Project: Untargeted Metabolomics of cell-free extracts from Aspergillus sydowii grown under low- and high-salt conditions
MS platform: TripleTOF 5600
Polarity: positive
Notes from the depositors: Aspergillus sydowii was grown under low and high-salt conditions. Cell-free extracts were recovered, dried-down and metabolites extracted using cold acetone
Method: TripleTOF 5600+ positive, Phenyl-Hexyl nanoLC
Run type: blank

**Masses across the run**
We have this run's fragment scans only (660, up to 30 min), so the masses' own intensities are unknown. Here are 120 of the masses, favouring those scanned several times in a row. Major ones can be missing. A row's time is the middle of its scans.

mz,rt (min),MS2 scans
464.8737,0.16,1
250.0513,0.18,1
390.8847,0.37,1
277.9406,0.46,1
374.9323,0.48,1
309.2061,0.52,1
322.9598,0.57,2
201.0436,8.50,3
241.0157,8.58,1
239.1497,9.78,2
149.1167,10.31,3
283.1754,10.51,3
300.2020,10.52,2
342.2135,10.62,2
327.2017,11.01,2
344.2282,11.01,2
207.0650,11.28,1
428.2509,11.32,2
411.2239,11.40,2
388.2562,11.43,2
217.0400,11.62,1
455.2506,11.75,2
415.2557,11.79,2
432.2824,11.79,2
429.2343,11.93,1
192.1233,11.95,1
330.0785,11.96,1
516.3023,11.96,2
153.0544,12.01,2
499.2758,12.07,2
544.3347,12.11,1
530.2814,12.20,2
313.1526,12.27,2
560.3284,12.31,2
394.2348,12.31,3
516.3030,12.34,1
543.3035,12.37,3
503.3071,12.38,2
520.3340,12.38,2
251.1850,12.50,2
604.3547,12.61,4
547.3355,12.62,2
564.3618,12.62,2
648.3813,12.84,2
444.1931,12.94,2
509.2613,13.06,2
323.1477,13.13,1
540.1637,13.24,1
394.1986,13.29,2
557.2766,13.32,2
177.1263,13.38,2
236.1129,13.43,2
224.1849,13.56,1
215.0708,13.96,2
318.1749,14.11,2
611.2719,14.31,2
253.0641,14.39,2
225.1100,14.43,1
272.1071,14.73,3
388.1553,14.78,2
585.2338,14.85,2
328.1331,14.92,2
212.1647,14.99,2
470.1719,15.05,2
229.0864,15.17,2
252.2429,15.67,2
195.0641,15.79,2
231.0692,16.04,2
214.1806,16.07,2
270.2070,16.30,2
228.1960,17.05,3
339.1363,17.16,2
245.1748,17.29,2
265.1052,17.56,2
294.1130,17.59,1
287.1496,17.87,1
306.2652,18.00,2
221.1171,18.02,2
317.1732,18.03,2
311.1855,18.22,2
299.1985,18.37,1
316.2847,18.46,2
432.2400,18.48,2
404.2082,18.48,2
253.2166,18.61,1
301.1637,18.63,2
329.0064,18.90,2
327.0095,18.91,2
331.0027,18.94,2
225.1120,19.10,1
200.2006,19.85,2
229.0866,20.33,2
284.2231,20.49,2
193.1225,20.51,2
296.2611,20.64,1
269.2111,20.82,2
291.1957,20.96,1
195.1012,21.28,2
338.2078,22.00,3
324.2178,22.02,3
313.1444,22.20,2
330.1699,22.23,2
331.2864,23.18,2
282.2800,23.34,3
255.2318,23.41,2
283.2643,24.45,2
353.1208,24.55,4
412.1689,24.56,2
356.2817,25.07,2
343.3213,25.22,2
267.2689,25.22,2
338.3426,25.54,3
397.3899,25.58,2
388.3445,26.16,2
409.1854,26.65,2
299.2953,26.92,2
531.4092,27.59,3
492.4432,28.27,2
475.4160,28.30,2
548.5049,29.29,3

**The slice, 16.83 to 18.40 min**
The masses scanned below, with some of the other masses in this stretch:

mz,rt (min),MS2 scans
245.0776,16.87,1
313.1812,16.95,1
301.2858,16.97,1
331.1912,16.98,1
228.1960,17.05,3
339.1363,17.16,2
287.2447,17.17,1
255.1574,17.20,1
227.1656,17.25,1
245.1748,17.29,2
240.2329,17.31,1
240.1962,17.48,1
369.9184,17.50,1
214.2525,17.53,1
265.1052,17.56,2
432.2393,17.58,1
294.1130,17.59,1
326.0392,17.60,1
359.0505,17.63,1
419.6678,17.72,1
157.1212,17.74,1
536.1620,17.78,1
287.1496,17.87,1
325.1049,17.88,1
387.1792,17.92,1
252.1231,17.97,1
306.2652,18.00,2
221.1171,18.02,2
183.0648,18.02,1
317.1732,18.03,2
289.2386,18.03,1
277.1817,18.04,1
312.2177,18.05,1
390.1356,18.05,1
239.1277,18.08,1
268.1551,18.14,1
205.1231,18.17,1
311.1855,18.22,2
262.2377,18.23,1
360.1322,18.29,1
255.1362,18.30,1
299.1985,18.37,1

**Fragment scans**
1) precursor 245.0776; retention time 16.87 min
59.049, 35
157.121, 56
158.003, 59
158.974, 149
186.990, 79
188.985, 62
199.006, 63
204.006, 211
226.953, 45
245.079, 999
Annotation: By mass alone: 59.049 C3H7O+.

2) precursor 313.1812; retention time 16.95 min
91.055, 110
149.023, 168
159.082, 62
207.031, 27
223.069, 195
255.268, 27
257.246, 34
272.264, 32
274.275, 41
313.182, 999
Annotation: C20H25O3+; most likely C20H24O3 as [M+H]+. No structure assigned.
Peak assignments: 313.182 = C20H25O3+ (precursor); 159.082 = C11H11O+ loss of C9H14O2; 149.023 = C8H5O3+ loss of C12H20; 91.055 = C7H7+

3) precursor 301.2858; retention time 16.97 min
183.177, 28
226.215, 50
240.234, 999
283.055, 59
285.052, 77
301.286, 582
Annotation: C17H37N2O2+; most likely C17H36N2O2 as [M+H]+. No structure assigned.
Peak assignments: 301.286 = C17H37N2O2+ (precursor); 240.234 = C15H30NO+ loss of C2H7NO
Candidates for C17H36N2O2 [M+H]+, with the chance of each: lauramidopropyl dimethylamine oxide, CCCCCCCCCCCC(=O)NCCC[N+](C)(C)[O-], p=49%; none of these, p=51%

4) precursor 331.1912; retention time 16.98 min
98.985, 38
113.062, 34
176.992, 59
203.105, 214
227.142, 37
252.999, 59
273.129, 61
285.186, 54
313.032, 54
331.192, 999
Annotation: Best ion formula, uncertain: C20H27O4+.

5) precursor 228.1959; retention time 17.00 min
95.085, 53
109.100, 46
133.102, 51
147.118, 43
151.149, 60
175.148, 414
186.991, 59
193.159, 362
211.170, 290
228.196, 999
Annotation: Ion formula C13H26NO2+; adduct and structure open. Class: Fatty Acyls.
Peak assignments: 228.196 = C13H26NO2+ (precursor); 211.170 = C13H23O2+ loss of NH3; 193.159 = C13H21O+ loss of H2O + NH3; 175.148 = C13H19+ loss of 2 H2O + NH3; 151.149 = C11H19+ loss of C2H7NO2; 147.118 = C11H15+; 133.102 = C10H13+; 95.085 = C7H11+ loss of C6H15NO2

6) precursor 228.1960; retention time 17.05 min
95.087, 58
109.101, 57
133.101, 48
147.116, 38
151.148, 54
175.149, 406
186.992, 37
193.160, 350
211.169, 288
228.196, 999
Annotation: Ion formula C13H26NO2+; adduct and structure open. Class: Fatty Acyls.
Peak assignments: 228.196 = C13H26NO2+ (precursor); 211.169 = C13H23O2+ loss of NH3; 193.160 = C13H21O+ loss of H2O + NH3; 175.149 = C13H19+ loss of 2 H2O + NH3; 151.148 = C11H19+ loss of C2H7NO2; 147.116 = C11H15+; 133.101 = C10H13+; 109.101 = C8H13+ loss of C5H13NO2; 95.087 = C7H11+ loss of C6H15NO2

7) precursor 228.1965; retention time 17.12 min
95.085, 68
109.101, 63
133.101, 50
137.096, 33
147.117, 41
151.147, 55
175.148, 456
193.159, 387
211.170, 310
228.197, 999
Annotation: Ion formula C13H26NO2+; adduct and structure open. Class: Fatty Acyls.
Peak assignments: 228.197 = C13H26NO2+ (precursor); 211.170 = C13H23O2+ loss of NH3; 193.159 = C13H21O+ loss of H2O + NH3; 175.148 = C13H19+ loss of 2 H2O + NH3; 147.117 = C11H15+; 133.101 = C10H13+; 109.101 = C8H13+ loss of C5H13NO2; 95.085 = C7H11+ loss of C6H15NO2

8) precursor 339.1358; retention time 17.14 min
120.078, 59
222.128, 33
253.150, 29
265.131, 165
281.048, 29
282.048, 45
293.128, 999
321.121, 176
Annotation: C19H19N2O4+; most likely C19H18N2O4 as [M+H]+. No structure assigned. Class: Carboxylic acids and derivatives.
Peak assignments: 293.128 = C18H17N2O2+ loss of CH2O2
Candidates for C19H18N2O4 [M+H]+, with the chance of each: O=C(O)C(Cc1ccccc1)N1C(=O)NC(Cc2ccccc2)C1=O, p=48%; none of these, p=52%

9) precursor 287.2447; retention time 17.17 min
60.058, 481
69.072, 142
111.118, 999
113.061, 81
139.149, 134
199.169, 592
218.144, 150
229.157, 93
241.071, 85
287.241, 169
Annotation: By mass alone: 139.149 C10H19+, 111.118 C8H15+, 69.072 C5H9+. Ranked ion formulas (unconfirmed): C14H31N4O2+ 0.16.

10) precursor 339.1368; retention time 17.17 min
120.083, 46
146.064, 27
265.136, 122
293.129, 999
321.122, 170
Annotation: C19H19N2O4+; most likely C19H18N2O4 as [M+H]+. No structure assigned. Class: Carboxylic acids and derivatives.
Peak assignments: 293.129 = C18H17N2O2+ loss of CH2O2; 265.136 = C17H17N2O+ loss of C2H2O3; 120.083 = C8H10N+
Candidates for C19H18N2O4 [M+H]+, with the chance of each: O=C(O)C(Cc1ccccc1)N1C(=O)NC(Cc2ccccc2)C1=O, p=48%; none of these, p=52%

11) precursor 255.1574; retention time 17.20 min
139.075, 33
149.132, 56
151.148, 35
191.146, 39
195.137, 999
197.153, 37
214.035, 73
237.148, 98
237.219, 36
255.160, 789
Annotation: Ion formula C12H24NaO4+; adduct and structure open.
Peak assignments: 255.160 = C12H24NaO4+ (precursor); 237.148 = C12H22NaO3+ loss of H2O; 195.137 = C10H20NaO2+ loss of C2H4O2

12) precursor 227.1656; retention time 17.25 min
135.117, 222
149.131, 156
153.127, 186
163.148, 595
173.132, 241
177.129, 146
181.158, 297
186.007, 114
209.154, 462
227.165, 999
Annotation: Ion formula C13H23O3+; adduct and structure open.
Peak assignments: 227.165 = C13H23O3+ (precursor); 209.154 = C13H21O2+ loss of H2O; 177.129 = C12H17O+; 173.132 = C13H17+ loss of 3 H2O; 163.148 = C12H19+ loss of CH2O2 + H2O; 135.117 = C10H15+ loss of C3H8O3

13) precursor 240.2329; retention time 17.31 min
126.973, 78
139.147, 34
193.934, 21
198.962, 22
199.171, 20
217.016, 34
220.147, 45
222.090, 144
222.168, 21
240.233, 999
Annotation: No annotation.

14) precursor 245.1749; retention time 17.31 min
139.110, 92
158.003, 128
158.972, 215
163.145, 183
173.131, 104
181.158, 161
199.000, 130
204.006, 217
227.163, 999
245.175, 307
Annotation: Ion formula C13H25O4+; adduct and structure open. Another ion of the same compound would help confirm this.

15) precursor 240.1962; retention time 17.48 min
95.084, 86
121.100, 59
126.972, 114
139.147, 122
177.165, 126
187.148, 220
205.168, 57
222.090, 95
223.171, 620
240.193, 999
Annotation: Precursor loses NH3 to 223.171. Ranked ion formulas (unconfirmed): C14H26NO2+ 0.92. Top candidate: [M+H]+ of C14H25NO2. Under C14H26NO2+: assigned ions: 223.171 C14H23O2+, 187.148 C14H19+, 177.165 C13H21+, 139.147 C10H19+.

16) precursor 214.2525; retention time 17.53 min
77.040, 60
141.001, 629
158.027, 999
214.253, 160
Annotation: Best ion formula, uncertain: C14H32N+. Some main peaks are unassigned, so the spectrum may be mixed.

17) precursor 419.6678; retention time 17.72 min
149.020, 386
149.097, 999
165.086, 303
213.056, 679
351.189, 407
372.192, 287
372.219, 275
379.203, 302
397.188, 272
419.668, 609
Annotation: Unassigned.

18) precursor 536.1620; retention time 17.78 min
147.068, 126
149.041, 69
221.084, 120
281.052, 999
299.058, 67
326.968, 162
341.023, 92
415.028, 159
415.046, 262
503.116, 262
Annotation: Reads as siloxane background ion.

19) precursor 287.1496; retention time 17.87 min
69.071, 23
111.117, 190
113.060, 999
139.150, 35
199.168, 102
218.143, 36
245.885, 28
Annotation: Tentatively C=C(C)C(=O)OCCOCCOCCOC(=O)C(=C)C (C14H22O6, [M+H]+).
Peak assignments: 113.060 = C6H9O2+ loss of C8H14O4; 111.117 = C8H15+ loss of C6H8O6
Candidates for C14H22O6 [M+H]+, with the chance of each: C=C(C)C(=O)OCCOCCOCCOC(=O)C(=C)C, p=63%; none of these, p=37%

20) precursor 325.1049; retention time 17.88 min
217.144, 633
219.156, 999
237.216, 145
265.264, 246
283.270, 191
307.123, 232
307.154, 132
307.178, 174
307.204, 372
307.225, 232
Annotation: Elutes with scan 19, and together they fit one molecule, C14H22O6, as [M+H]+ there and [M+K]+ here. From this scan alone: No confident match or formula.

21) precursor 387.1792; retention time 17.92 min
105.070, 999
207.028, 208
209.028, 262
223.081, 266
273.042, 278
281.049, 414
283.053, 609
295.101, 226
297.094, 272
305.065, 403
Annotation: Ion formula C22H27O6+; adduct and structure open. A better scan would help confirm this. Some main peaks are unassigned, so the spectrum may be mixed.

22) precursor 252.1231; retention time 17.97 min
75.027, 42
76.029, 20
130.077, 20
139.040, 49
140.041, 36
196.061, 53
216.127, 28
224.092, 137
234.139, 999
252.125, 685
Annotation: Best ion formula, uncertain: C13H18NO4+. Some main peaks are unassigned, so the spectrum may be mixed.

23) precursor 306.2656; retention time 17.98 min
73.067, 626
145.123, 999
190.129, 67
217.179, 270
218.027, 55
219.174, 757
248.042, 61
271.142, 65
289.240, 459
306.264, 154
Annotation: Best ion formula, uncertain: C16H36NO4+. Another ion of the same compound would help confirm this.

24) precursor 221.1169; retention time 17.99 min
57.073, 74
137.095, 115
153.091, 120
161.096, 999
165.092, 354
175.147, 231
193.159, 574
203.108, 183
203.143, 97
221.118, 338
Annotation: Precursor loses H2O to 203.108, C2H4O2 to 161.096.

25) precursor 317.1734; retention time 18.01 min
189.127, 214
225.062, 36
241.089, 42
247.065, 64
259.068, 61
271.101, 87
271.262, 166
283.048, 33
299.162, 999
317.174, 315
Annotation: Best ion formula, uncertain: C17H26NaO4+.
Peak assignments: 317.174 = C17H26NaO4+ (precursor); 299.162 = C17H24NaO3+ loss of H2O

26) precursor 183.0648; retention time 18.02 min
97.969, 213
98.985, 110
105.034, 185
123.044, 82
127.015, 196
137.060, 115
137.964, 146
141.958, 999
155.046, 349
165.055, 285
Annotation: Best ion formula, uncertain: C7H12NaO4+.

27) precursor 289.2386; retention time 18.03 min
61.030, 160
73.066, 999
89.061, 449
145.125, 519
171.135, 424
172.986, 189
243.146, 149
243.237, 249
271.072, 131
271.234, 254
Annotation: Ion formula C16H33O4+; adduct and structure open.

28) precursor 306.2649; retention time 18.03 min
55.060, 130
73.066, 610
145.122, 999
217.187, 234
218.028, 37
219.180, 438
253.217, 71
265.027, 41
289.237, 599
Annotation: Ion formula C16H36NO4+; adduct and structure open. Class: Organooxygen compounds.
Peak assignments: 289.237 = C16H33O4+ loss of NH3; 253.217 = C16H29O2+ loss of 2 H2O + NH3; 145.122 = C8H17O2+ loss of C8H19NO2; 73.066 = C4H9O+

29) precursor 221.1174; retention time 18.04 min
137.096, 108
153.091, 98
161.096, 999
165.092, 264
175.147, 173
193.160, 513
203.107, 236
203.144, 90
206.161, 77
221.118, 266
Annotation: C13H17O3+; most likely C13H16O3 as [M+H]+. No structure assigned.
Peak assignments: 221.118 = C13H17O3+ (precursor); 203.107 = C13H15O2+ loss of H2O; 165.092 = C10H13O2+ loss of C3H4O; 161.096 = C11H13O+ loss of C2H4O2; 153.091 = C9H13O2+ loss of C4H4O; 137.096 = C9H13O+ loss of C4H4O2

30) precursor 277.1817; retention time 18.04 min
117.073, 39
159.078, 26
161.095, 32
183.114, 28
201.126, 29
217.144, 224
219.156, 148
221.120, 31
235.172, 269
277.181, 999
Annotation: Best ion formula, uncertain: C17H25O3+.

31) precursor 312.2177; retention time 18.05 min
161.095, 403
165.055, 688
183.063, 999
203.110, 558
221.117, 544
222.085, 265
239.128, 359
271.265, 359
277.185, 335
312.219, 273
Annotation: C17H30NO4+; most likely C17H26O4 as [M+NH4]+. No structure assigned.

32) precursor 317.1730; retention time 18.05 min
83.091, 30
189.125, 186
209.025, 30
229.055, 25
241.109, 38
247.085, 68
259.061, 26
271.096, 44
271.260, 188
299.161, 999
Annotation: Elutes with scan 31, and the two masses fit one molecule, C17H26O4, as [M+NH4]+ there and [M+Na]+ here. From this scan alone: Precursor loses H2O to 299.161. Ranked ion formulas (unconfirmed): C14H25N2O6+ 0.46.

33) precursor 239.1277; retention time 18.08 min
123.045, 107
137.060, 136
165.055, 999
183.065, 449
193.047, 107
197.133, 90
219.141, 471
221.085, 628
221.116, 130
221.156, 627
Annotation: Best ion formula, uncertain: C13H19O4+. Another ion of the same compound would help confirm this.

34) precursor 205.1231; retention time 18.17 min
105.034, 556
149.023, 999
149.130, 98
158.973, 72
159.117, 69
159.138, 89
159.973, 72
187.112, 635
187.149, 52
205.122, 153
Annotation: Best ion formula, uncertain: C13H17O2+.
Peak assignments: 205.122 = C13H17O2+ (precursor); 187.112 = C13H15O+ loss of H2O; 159.117 = C12H15+ loss of CH2O2; 105.034 = C7H5O+ loss of C6H12O

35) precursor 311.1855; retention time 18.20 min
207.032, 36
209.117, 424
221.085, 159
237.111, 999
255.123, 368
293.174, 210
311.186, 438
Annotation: Best ion formula, uncertain: C17H27O5+. The call may need more than this one scan.

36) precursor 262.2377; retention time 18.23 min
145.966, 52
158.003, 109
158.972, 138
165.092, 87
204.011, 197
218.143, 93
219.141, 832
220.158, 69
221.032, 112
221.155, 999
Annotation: Best ion formula, uncertain: C14H32NO3+. Another ion of the same compound would help confirm this. Some main peaks are unassigned, so the spectrum may be mixed.

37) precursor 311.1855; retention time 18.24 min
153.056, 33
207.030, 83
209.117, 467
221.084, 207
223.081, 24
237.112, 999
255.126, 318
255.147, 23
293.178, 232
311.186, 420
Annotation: C17H27O5+; most likely C17H26O5 as [M+H]+. No structure assigned.
Peak assignments: 311.186 = C17H27O5+ (precursor); 293.178 = C17H25O4+ loss of H2O; 255.126 = C13H19O5+ loss of C4H8; 237.112 = C13H17O4+ loss of C4H10O; 209.117 = C12H17O3+ loss of C5H10O2

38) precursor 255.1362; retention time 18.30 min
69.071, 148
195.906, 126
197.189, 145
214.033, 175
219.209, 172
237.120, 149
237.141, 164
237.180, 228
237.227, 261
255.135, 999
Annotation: By mass alone: 69.071 C5H9+.

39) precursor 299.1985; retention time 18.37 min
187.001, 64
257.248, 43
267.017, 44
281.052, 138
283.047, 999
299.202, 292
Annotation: Best ion formula, uncertain: C20H27O2+. A better scan would help confirm this. Some main peaks are unassigned, so the spectrum may be mixed.

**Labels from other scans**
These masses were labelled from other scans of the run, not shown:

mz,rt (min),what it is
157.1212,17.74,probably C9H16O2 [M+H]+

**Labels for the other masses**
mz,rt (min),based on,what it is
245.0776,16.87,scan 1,no label
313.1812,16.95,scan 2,probably C20H24O3 [M+H]+
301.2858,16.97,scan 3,probably C17H36N2O2 [M+H]+
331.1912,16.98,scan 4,tentatively C20H27O4+
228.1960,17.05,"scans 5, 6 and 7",C13H26NO2+
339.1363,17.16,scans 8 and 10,probably C19H18N2O4 [M+H]+
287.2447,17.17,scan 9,no label
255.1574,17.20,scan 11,C12H24NaO4+
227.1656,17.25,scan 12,C13H23O3+
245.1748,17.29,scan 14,probably C13H25O4+
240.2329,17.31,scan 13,no label
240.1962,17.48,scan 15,no label
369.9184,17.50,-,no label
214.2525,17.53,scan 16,tentatively C14H32N+ (the spectrum may be mixed)
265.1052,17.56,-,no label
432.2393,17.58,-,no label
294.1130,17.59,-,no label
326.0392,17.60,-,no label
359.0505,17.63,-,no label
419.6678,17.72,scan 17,no label
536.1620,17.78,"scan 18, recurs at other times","probably a siloxane background ion (perhaps background, or a peak's tail)"
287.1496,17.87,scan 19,"tentatively C=C(C)C(=O)OCCOCCOCCOC(=O)C(=C)C, C14H22O6 [M+H]+, usually a lab contaminant"
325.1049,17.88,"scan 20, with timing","probably [M+K]+ of the molecule that gives 287.1496 (tentatively C=C(C)C(=O)OCCOCCOCCOC(=O)C(=C)C), usually a lab contaminant"
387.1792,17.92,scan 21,probably C22H27O6+ (the spectrum may be mixed)
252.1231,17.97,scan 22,tentatively C13H18NO4+ (the spectrum may be mixed)
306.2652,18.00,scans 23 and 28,tentatively C16H36NO4+
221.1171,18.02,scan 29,probably C13H16O3 [M+H]+
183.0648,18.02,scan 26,tentatively C7H12NaO4+
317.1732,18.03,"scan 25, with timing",probably [M+Na]+ of the molecule that gives 312.2177 (C17H26O4)
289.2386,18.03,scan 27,probably C16H33O4+
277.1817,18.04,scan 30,tentatively C17H25O3+
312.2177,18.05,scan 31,probably C17H26O4 [M+NH4]+
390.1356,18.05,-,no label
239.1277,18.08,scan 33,tentatively C13H19O4+
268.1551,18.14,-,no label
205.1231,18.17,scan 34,tentatively C13H17O2+
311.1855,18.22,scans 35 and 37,probably C17H26O5 [M+H]+
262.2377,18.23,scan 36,tentatively C14H32NO3+ (the spectrum may be mixed)
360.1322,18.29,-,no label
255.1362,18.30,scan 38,no label
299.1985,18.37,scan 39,tentatively C20H27O2+ (the spectrum may be mixed)

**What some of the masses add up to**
- At 17.87 min, 2 masses probably come from one molecule, tentatively C=C(C)C(=O)OCCOCCOCCOC(=O)C(=C)C (C14H22O6), usually a lab contaminant: 287.1496 [M+H]+ and 325.1049 [M+K]+.
- At 18.05 min, 2 masses probably come from one molecule, C17H26O4: 312.2177 [M+NH4]+ and 317.1732 [M+Na]+.